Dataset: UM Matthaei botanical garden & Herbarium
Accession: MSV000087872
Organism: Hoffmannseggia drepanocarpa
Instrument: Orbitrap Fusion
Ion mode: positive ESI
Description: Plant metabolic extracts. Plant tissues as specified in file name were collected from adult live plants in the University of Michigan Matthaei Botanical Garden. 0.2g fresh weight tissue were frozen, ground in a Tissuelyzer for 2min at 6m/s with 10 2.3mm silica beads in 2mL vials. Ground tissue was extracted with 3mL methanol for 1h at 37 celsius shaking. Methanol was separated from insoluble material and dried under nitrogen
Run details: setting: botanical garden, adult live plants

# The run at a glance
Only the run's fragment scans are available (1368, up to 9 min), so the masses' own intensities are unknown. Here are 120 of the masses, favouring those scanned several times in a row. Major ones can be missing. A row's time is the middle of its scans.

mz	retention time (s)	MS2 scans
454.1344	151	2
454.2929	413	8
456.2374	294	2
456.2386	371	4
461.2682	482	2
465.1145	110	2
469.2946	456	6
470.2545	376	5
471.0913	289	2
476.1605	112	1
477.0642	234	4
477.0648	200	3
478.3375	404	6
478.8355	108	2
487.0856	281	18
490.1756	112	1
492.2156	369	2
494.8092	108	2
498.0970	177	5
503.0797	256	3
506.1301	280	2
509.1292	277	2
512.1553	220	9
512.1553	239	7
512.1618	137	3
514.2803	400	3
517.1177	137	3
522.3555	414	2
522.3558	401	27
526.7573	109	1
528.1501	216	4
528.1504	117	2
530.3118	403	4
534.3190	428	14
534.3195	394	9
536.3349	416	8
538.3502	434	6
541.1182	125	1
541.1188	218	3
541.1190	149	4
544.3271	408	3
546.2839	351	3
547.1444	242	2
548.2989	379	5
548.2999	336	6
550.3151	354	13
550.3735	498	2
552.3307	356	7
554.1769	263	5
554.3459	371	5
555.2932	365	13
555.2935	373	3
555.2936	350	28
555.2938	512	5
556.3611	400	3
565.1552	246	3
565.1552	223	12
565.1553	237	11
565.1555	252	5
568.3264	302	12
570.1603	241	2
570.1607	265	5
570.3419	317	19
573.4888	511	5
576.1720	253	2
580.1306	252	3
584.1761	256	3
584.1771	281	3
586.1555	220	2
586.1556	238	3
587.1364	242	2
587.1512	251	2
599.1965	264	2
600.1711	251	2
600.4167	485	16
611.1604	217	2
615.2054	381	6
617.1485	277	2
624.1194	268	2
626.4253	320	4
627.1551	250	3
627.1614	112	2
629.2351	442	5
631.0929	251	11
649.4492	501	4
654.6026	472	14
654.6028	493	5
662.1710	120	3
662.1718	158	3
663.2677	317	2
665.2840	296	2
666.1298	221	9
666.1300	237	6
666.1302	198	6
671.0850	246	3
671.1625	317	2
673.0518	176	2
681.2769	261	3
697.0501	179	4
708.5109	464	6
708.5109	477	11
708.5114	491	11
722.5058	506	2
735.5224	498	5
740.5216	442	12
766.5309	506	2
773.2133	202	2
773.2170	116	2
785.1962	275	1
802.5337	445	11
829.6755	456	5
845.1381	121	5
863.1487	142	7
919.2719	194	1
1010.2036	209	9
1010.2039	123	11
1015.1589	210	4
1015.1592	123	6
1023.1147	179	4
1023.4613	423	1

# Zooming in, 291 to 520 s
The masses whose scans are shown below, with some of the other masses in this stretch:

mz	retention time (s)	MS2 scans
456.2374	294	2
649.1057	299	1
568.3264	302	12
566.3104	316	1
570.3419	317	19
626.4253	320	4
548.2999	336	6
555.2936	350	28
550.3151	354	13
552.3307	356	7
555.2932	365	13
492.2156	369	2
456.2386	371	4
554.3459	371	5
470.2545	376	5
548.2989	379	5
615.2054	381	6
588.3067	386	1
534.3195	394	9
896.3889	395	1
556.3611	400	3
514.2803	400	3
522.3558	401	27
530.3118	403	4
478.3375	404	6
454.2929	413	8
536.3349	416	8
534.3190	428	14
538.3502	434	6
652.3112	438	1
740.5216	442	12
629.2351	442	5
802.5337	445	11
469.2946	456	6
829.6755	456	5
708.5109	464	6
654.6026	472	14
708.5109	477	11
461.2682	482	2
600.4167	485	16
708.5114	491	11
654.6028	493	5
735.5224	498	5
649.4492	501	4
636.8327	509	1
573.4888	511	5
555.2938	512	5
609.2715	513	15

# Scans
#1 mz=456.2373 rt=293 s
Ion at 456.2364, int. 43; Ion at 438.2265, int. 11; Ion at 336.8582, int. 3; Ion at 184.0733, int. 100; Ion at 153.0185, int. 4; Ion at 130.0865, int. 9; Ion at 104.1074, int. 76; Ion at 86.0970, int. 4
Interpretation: C19H39NO9P+; most likely C19H38NO9P as [M+H]+. No structure assigned. Class: Glycerophospholipids.
Annotated peaks:
86.0970 C5H12N+
104.1074 C5H14NO+
130.0865 C6H12NO2+
184.0733 C5H15NO4P+
438.2265 C19H37NO8P+ loss of H2O
456.2364 precursor
Candidates for C19H38NO9P [M+H]+, with the chance of each:
CCOC(=O)CCCCCCCC(=O)OCC(O)COP(=O)([O-])OCC[N+](C)(C)C (in silico) 0.13
something else 0.87

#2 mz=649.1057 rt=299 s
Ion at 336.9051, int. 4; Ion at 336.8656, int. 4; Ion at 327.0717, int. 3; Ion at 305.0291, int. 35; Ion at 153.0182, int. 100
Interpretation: Tentative composition C28H25O18+.
Annotated peaks:
153.0182 C7H5O4+
305.0291 C14H9O8+

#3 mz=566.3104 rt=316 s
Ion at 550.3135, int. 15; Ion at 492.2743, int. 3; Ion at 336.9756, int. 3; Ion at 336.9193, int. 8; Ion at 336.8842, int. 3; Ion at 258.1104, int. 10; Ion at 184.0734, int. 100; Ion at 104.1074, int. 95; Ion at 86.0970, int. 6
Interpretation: Tentative composition C26H49NO10P+.
Annotated peaks:
86.0970 C5H12N+
104.1074 C5H14NO+
184.0734 C5H15NO4P+
258.1104 C8H21NO6P+

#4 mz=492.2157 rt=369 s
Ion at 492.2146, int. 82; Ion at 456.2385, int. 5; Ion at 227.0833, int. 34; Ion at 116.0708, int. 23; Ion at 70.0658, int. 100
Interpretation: Small ions: 116.0708 C5H10NO2+, 70.0658 C4H8N+. Commonly read as 70.0658 (proline immonium), though other structures fit. Tentative formulas, best first: C25H35NO7P+ 0.45.

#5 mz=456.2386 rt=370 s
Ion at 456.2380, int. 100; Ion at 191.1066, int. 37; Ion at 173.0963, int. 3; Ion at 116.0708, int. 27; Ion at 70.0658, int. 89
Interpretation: Tentative composition C26H34NO6+.
Annotated peaks:
70.0658 C4H8N+
116.0708 C5H10NO2+
191.1066 C12H15O2+
456.2380 precursor

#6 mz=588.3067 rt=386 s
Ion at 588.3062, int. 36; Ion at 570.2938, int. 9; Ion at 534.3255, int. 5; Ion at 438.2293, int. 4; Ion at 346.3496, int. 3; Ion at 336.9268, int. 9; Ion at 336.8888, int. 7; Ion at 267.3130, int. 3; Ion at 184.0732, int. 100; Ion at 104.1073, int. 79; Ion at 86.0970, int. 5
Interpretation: Small ions: 104.1073 C5H14NO+, 86.0970 C5H12N+. Commonly read as 104.1073 (choline), though other structures fit. Tentative formulas, best first: C34H42N3O6+ 0.22.

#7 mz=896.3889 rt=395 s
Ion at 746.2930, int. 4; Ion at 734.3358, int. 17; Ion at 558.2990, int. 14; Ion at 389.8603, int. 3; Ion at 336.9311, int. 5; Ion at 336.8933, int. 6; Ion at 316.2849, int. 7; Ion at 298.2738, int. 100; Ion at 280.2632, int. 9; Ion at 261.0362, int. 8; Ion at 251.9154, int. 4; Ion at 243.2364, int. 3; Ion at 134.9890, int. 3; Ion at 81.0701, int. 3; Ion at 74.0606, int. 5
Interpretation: Losses from the precursor: C6H10O5 to 734.3358. Small ions: 74.0606 C3H8NO+.

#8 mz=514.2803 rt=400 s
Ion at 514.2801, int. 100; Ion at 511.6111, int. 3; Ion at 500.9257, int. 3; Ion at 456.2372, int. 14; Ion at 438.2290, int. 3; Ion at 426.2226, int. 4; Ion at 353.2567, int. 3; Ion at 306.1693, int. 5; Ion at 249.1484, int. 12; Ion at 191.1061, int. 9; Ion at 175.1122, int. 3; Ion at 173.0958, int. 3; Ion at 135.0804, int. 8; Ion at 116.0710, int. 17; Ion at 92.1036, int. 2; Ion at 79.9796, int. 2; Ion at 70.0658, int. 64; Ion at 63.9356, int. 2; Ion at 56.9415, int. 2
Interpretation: C29H40NO7+; most likely C29H39NO7 as [M+H]+. No structure assigned.
Annotated peaks:
70.0658 C4H8N+
116.0710 C5H10NO2+
135.0804 C9H11O+
173.0958 C12H13O+
175.1122 C12H15O+
191.1061 C12H15O2+
249.1484 C15H21O3+
306.1693 C17H24NO4+
438.2290 C26H32NO5+ loss of C3H8O2
456.2372 C26H34NO6+ loss of C3H6O
514.2801 precursor

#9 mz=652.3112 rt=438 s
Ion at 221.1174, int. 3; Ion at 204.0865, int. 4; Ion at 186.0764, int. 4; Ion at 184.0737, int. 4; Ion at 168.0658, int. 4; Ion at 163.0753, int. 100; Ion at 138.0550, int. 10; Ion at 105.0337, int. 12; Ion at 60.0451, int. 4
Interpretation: Tentative formulas, best first: C36H46NO10+ 0.43; C29H51NO13P+ 0.33.

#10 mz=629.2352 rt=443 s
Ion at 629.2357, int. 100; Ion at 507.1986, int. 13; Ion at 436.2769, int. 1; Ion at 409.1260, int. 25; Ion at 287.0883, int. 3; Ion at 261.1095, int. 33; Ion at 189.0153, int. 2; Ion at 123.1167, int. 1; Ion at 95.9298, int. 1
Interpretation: C34H38NaO10+; most likely C34H38O10 as [M+Na]+. No structure assigned.
Annotated peaks:
189.0153 C8H6NaO4+
261.1095 C13H18NaO4+
287.0883 C14H16NaO5+
409.1260 C21H22NaO7+
507.1986 C27H32NaO8+ loss of C7H6O2
629.2357 precursor

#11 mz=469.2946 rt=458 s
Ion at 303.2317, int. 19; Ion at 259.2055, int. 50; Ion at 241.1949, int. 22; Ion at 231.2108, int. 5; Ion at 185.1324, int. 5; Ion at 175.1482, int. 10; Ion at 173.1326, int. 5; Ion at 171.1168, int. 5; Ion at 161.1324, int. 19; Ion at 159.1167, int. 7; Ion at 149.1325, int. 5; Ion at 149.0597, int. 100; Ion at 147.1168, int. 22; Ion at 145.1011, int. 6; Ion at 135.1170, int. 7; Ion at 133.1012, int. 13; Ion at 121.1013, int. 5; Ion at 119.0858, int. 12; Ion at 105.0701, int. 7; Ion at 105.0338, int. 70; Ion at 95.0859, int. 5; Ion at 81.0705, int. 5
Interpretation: Tentative formulas, best first: C29H41O5+ 0.86. If C29H41O5+: fragments: 303.2317 C20H31O2+, 259.2055 C18H27O+, 241.1949 C18H25+, 231.2108 C17H27+, 185.1324 C14H17+, 175.1482 C13H19+, 173.1326 C13H17+, 171.1168 C13H15+, 161.1324 C12H17+, 159.1167 C12H15+, 149.1325 C11H17+, 149.0597 C9H9O2+, 147.1168 C11H15+, 145.1011 C11H13+, 135.1170 C10H15+, 133.1012 C10H13+, 121.1013 C9H13+, 119.0858 C9H11+, 105.0701 C8H9+, 105.0338 C7H5O+, 95.0859 C7H11+, 81.0705 C6H9+.

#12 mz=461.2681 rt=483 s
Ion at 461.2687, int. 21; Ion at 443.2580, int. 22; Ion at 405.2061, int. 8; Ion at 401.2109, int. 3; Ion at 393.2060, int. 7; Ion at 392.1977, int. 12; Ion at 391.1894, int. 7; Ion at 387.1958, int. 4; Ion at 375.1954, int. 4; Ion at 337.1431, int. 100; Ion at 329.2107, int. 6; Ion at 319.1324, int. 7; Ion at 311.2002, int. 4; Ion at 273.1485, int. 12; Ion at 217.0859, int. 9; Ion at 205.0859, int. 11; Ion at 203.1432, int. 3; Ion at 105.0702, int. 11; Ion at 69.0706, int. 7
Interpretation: C30H37O4+; most likely C30H36O4 as [M+H]+. No structure assigned.
Annotated peaks:
69.0706 C5H9+
105.0702 C8H9+
205.0859 C12H13O3+
217.0859 C13H13O3+
273.1485 C17H21O3+ loss of C13H16O
319.1324 C21H19O3+ loss of C9H18O
329.2107 C21H29O3+ loss of C9H8O
337.1431 C21H21O4+ loss of C9H16
391.1894 C25H27O4+ loss of C5H10
392.1977 C25H28O4+•
393.2060 C25H29O4+ loss of C5H8
405.2061 C26H29O4+ loss of C4H8
443.2580 C30H35O3+ loss of H2O
461.2687 precursor

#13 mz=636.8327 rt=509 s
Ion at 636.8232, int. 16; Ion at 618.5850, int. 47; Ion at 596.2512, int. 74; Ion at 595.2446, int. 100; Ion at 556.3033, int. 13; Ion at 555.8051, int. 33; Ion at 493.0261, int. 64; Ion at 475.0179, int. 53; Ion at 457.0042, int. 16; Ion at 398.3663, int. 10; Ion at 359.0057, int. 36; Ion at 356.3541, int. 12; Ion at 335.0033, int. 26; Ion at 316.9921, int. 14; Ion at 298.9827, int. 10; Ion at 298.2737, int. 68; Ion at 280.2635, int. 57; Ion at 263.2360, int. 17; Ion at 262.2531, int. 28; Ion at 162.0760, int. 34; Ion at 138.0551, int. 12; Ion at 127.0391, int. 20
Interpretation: Small ions: 138.0551 C7H8NO2+, 127.0391 C6H7O3+.

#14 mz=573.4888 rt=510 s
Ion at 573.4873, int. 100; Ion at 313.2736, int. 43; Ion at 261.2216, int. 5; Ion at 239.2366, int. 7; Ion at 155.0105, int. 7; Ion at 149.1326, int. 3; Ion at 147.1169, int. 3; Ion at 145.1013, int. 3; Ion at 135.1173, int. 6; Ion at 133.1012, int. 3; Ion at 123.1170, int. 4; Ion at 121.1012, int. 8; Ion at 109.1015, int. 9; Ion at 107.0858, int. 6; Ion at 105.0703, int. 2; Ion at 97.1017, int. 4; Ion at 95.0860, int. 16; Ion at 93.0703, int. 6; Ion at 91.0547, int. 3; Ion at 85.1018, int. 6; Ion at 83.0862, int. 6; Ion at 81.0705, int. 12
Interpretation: Tentative composition C37H65O4+.
Annotated peaks:
81.0705 C6H9+
83.0862 C6H11+
85.1018 C6H13+
91.0547 C7H7+
93.0703 C7H9+
95.0860 C7H11+
97.1017 C7H13+
105.0703 C8H9+
107.0858 C8H11+
109.1015 C8H13+
121.1012 C9H13+
123.1170 C9H15+
133.1012 C10H13+
135.1173 C10H15+
145.1013 C11H13+
147.1169 C11H15+
149.1326 C11H17+
239.2366 C16H31O+
261.2216 C18H29O+
313.2736 C19H37O3+
573.4873 precursor

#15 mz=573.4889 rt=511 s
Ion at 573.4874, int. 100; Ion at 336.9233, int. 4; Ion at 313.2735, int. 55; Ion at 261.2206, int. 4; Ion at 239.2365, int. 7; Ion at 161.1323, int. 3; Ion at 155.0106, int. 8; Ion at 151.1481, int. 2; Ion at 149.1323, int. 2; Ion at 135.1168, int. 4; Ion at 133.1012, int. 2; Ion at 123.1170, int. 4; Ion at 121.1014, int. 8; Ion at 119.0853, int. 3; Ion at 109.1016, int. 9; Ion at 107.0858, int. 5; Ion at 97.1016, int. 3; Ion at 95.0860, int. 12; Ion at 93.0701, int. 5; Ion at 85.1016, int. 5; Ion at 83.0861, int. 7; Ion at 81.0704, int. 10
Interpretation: Tentative composition C37H65O4+.
Annotated peaks:
81.0704 C6H9+
83.0861 C6H11+
85.1016 C6H13+
93.0701 C7H9+
95.0860 C7H11+
97.1016 C7H13+
107.0858 C8H11+
109.1016 C8H13+
119.0853 C9H11+
121.1014 C9H13+
123.1170 C9H15+
133.1012 C10H13+
135.1168 C10H15+
151.1481 C11H19+
161.1323 C12H17+
239.2365 C16H31O+
261.2206 C18H29O+
313.2735 C19H37O3+
573.4874 precursor

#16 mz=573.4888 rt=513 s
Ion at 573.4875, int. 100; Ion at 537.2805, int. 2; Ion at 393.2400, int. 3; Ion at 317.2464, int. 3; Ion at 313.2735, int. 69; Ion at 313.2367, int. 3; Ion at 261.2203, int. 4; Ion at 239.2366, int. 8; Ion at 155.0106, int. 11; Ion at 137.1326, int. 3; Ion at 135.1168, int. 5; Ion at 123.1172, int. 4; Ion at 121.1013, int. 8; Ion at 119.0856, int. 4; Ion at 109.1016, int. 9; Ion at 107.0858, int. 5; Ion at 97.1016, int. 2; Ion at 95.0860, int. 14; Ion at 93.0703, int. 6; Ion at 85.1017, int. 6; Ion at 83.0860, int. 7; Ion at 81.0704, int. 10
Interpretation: Tentative composition C37H65O4+.
Annotated peaks:
81.0704 C6H9+
83.0860 C6H11+
85.1017 C6H13+
93.0703 C7H9+
95.0860 C7H11+
107.0858 C8H11+
109.1016 C8H13+
119.0856 C9H11+
121.1013 C9H13+
123.1172 C9H15+
135.1168 C10H15+
137.1326 C10H17+
239.2366 C16H31O+
261.2203 C18H29O+
313.2367 C18H33O4+
313.2735 C19H37O3+
573.4875 precursor

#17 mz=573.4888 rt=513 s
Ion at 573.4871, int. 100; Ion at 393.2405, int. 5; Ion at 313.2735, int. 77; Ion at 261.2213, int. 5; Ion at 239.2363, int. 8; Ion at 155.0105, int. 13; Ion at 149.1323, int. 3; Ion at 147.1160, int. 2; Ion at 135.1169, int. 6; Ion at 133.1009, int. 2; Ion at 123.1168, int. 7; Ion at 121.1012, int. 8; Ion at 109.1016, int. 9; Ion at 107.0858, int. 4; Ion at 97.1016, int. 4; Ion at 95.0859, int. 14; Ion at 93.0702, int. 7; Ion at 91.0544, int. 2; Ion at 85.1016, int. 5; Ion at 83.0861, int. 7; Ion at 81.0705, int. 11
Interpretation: Tentative composition C37H65O4+. A better scan would help confirm this.
Annotated peaks:
81.0705 C6H9+
83.0861 C6H11+
85.1016 C6H13+
93.0702 C7H9+
95.0859 C7H11+
97.1016 C7H13+
107.0858 C8H11+
109.1016 C8H13+
121.1012 C9H13+
123.1168 C9H15+
135.1169 C10H15+
149.1323 C11H17+
239.2363 C16H31O+
261.2213 C18H29O+
313.2735 C19H37O3+
573.4871 precursor

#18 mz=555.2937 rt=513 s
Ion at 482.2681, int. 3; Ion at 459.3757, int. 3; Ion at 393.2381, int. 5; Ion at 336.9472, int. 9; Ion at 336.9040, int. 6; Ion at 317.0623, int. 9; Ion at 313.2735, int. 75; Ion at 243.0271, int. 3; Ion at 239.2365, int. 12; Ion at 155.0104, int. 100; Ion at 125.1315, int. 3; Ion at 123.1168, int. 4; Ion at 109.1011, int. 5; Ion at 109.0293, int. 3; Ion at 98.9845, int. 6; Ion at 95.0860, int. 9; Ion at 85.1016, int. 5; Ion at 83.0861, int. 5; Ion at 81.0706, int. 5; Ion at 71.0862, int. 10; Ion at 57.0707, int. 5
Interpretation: Likely the lipid LPI 16:0 (C25H49O12P, [M+H-H2O]+).
Annotated peaks:
57.0707 C4H9+
71.0862 C5H11+
81.0706 C6H9+
83.0861 C6H11+
85.1016 C6H13+
95.0860 C7H11+
98.9845 H4O4P+
109.1011 C8H13+
155.0104 C3H8O5P+
239.2365 C16H31O+
313.2735 C19H37O3+
317.0623 C9H18O10P+

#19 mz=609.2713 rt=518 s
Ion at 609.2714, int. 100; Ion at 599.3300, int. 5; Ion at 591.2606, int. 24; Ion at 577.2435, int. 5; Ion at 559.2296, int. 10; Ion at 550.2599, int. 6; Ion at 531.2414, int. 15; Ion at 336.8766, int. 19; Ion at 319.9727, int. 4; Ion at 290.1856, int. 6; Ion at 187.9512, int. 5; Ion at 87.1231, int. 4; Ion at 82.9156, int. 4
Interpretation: Tentative composition C35H37N4O6+.

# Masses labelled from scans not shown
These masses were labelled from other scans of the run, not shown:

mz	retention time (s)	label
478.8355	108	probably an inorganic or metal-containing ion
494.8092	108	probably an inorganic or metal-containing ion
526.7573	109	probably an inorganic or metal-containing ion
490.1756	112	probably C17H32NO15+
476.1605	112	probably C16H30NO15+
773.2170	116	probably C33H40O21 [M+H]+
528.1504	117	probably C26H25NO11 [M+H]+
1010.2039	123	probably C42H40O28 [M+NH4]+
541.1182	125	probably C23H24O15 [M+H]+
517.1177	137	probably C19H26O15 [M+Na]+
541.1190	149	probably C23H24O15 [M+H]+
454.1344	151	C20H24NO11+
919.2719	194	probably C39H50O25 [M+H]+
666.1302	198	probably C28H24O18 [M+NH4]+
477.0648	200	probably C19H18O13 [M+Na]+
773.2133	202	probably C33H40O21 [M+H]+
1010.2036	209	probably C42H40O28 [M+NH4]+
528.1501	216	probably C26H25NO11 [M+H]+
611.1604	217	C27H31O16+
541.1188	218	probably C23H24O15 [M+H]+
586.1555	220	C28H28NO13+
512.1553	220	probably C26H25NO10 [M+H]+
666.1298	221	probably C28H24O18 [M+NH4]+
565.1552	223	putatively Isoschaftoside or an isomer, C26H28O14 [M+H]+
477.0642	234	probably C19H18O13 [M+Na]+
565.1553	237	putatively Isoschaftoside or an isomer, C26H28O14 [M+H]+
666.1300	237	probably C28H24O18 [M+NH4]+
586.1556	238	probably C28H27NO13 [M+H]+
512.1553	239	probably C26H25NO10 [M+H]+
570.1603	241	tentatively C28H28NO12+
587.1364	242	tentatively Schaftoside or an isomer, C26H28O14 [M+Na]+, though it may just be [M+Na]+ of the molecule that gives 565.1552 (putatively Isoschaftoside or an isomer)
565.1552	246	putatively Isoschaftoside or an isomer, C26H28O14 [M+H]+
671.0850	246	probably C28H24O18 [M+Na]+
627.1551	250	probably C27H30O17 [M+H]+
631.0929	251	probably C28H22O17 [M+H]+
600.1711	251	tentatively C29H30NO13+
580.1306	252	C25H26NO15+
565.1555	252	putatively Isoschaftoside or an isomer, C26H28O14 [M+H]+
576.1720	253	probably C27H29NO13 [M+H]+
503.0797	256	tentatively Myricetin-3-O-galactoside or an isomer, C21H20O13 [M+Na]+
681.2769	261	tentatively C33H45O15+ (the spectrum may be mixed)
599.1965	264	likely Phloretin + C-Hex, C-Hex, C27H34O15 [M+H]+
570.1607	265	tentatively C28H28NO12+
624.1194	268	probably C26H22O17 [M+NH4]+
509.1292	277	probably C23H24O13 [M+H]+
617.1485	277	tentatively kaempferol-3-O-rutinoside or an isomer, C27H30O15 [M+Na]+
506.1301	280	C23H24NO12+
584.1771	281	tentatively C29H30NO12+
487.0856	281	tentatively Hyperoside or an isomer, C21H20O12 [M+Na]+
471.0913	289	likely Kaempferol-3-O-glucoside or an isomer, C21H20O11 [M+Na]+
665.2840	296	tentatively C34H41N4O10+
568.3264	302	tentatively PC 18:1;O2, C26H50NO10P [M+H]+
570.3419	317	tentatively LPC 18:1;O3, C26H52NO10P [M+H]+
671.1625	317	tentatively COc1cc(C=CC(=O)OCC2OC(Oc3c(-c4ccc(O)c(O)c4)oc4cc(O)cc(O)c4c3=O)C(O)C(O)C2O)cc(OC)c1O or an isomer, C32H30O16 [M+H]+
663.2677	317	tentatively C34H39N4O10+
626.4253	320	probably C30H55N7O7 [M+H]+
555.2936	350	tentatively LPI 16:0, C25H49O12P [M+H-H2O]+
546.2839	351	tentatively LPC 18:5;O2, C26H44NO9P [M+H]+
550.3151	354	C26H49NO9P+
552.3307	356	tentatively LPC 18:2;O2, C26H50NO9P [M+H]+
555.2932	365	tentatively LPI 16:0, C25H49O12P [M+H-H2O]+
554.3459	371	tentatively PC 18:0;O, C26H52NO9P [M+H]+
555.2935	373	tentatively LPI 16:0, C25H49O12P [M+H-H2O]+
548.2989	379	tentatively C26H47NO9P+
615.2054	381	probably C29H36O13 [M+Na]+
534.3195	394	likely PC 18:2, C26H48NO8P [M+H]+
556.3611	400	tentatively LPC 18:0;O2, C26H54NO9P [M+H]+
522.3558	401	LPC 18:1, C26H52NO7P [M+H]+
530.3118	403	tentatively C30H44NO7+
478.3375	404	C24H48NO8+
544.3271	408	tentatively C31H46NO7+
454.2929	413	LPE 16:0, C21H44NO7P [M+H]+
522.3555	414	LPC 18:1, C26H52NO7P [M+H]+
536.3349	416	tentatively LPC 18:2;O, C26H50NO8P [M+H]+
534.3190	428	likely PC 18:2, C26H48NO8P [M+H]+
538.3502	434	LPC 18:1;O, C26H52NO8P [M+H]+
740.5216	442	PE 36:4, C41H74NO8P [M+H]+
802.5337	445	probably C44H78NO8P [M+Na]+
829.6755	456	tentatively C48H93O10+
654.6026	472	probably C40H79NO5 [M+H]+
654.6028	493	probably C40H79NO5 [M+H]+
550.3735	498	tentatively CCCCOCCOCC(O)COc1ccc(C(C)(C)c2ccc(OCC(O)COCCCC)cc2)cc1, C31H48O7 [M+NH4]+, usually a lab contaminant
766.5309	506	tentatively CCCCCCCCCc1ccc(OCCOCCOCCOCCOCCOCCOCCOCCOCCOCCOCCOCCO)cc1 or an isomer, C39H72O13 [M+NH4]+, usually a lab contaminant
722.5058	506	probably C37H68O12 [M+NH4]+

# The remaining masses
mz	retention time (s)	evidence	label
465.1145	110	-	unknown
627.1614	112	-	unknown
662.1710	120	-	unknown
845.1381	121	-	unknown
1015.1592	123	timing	probably [M+Na]+ of the molecule that gives 1010.2039 (C42H40O28)
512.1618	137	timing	probably [M+NH4]+ of the molecule that gives 517.1177 (C19H26O15)
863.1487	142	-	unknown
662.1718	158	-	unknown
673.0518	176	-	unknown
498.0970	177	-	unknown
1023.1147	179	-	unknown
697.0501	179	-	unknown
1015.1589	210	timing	probably [M+Na]+ of the molecule that gives 1010.2036 (C42H40O28)
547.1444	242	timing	probably [M+H-H2O]+ of the molecule that gives 565.1552 (putatively Isoschaftoside or an isomer)
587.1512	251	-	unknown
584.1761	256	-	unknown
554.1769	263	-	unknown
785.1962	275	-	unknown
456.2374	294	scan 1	probably C19H38NO9P [M+H]+
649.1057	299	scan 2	tentatively C28H25O18+
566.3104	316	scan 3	tentatively C26H49NO10P+
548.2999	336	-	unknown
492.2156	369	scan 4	unknown
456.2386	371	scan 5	tentatively C26H34NO6+
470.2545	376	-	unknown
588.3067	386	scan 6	unknown
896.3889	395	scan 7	unknown
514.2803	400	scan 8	probably C29H39NO7 [M+H]+
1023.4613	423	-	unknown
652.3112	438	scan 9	unknown
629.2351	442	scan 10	probably C34H38O10 [M+Na]+
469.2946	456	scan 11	unknown
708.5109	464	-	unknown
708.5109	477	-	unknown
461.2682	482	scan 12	probably C30H36O4 [M+H]+
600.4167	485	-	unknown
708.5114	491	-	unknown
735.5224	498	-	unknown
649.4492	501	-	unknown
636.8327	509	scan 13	unknown
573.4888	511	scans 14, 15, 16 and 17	tentatively C37H65O4+
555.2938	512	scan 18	likely LPI 16:0, C25H49O12P [M+H-H2O]+
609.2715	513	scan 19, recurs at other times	tentatively C35H37N4O6+ (perhaps background, or a peak's tail)

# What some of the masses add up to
- At 123 s, 2 masses probably come from one molecule, C42H40O28: 1010.2039 [M+NH4]+ and 1015.1592 [M+Na]+.
- At 137 s, 2 masses probably come from one molecule, C19H26O15: 517.1177 [M+Na]+ and 512.1618 [M+NH4]+.
- At 209 s, 2 masses probably come from one molecule, C42H40O28: 1010.2036 [M+NH4]+ and 1015.1589 [M+Na]+.
- At 246 s, 2 masses probably come from one molecule, putatively Isoschaftoside or an isomer (C26H28O14): 565.1552 [M+H]+ and 547.1444 [M+H-H2O]+.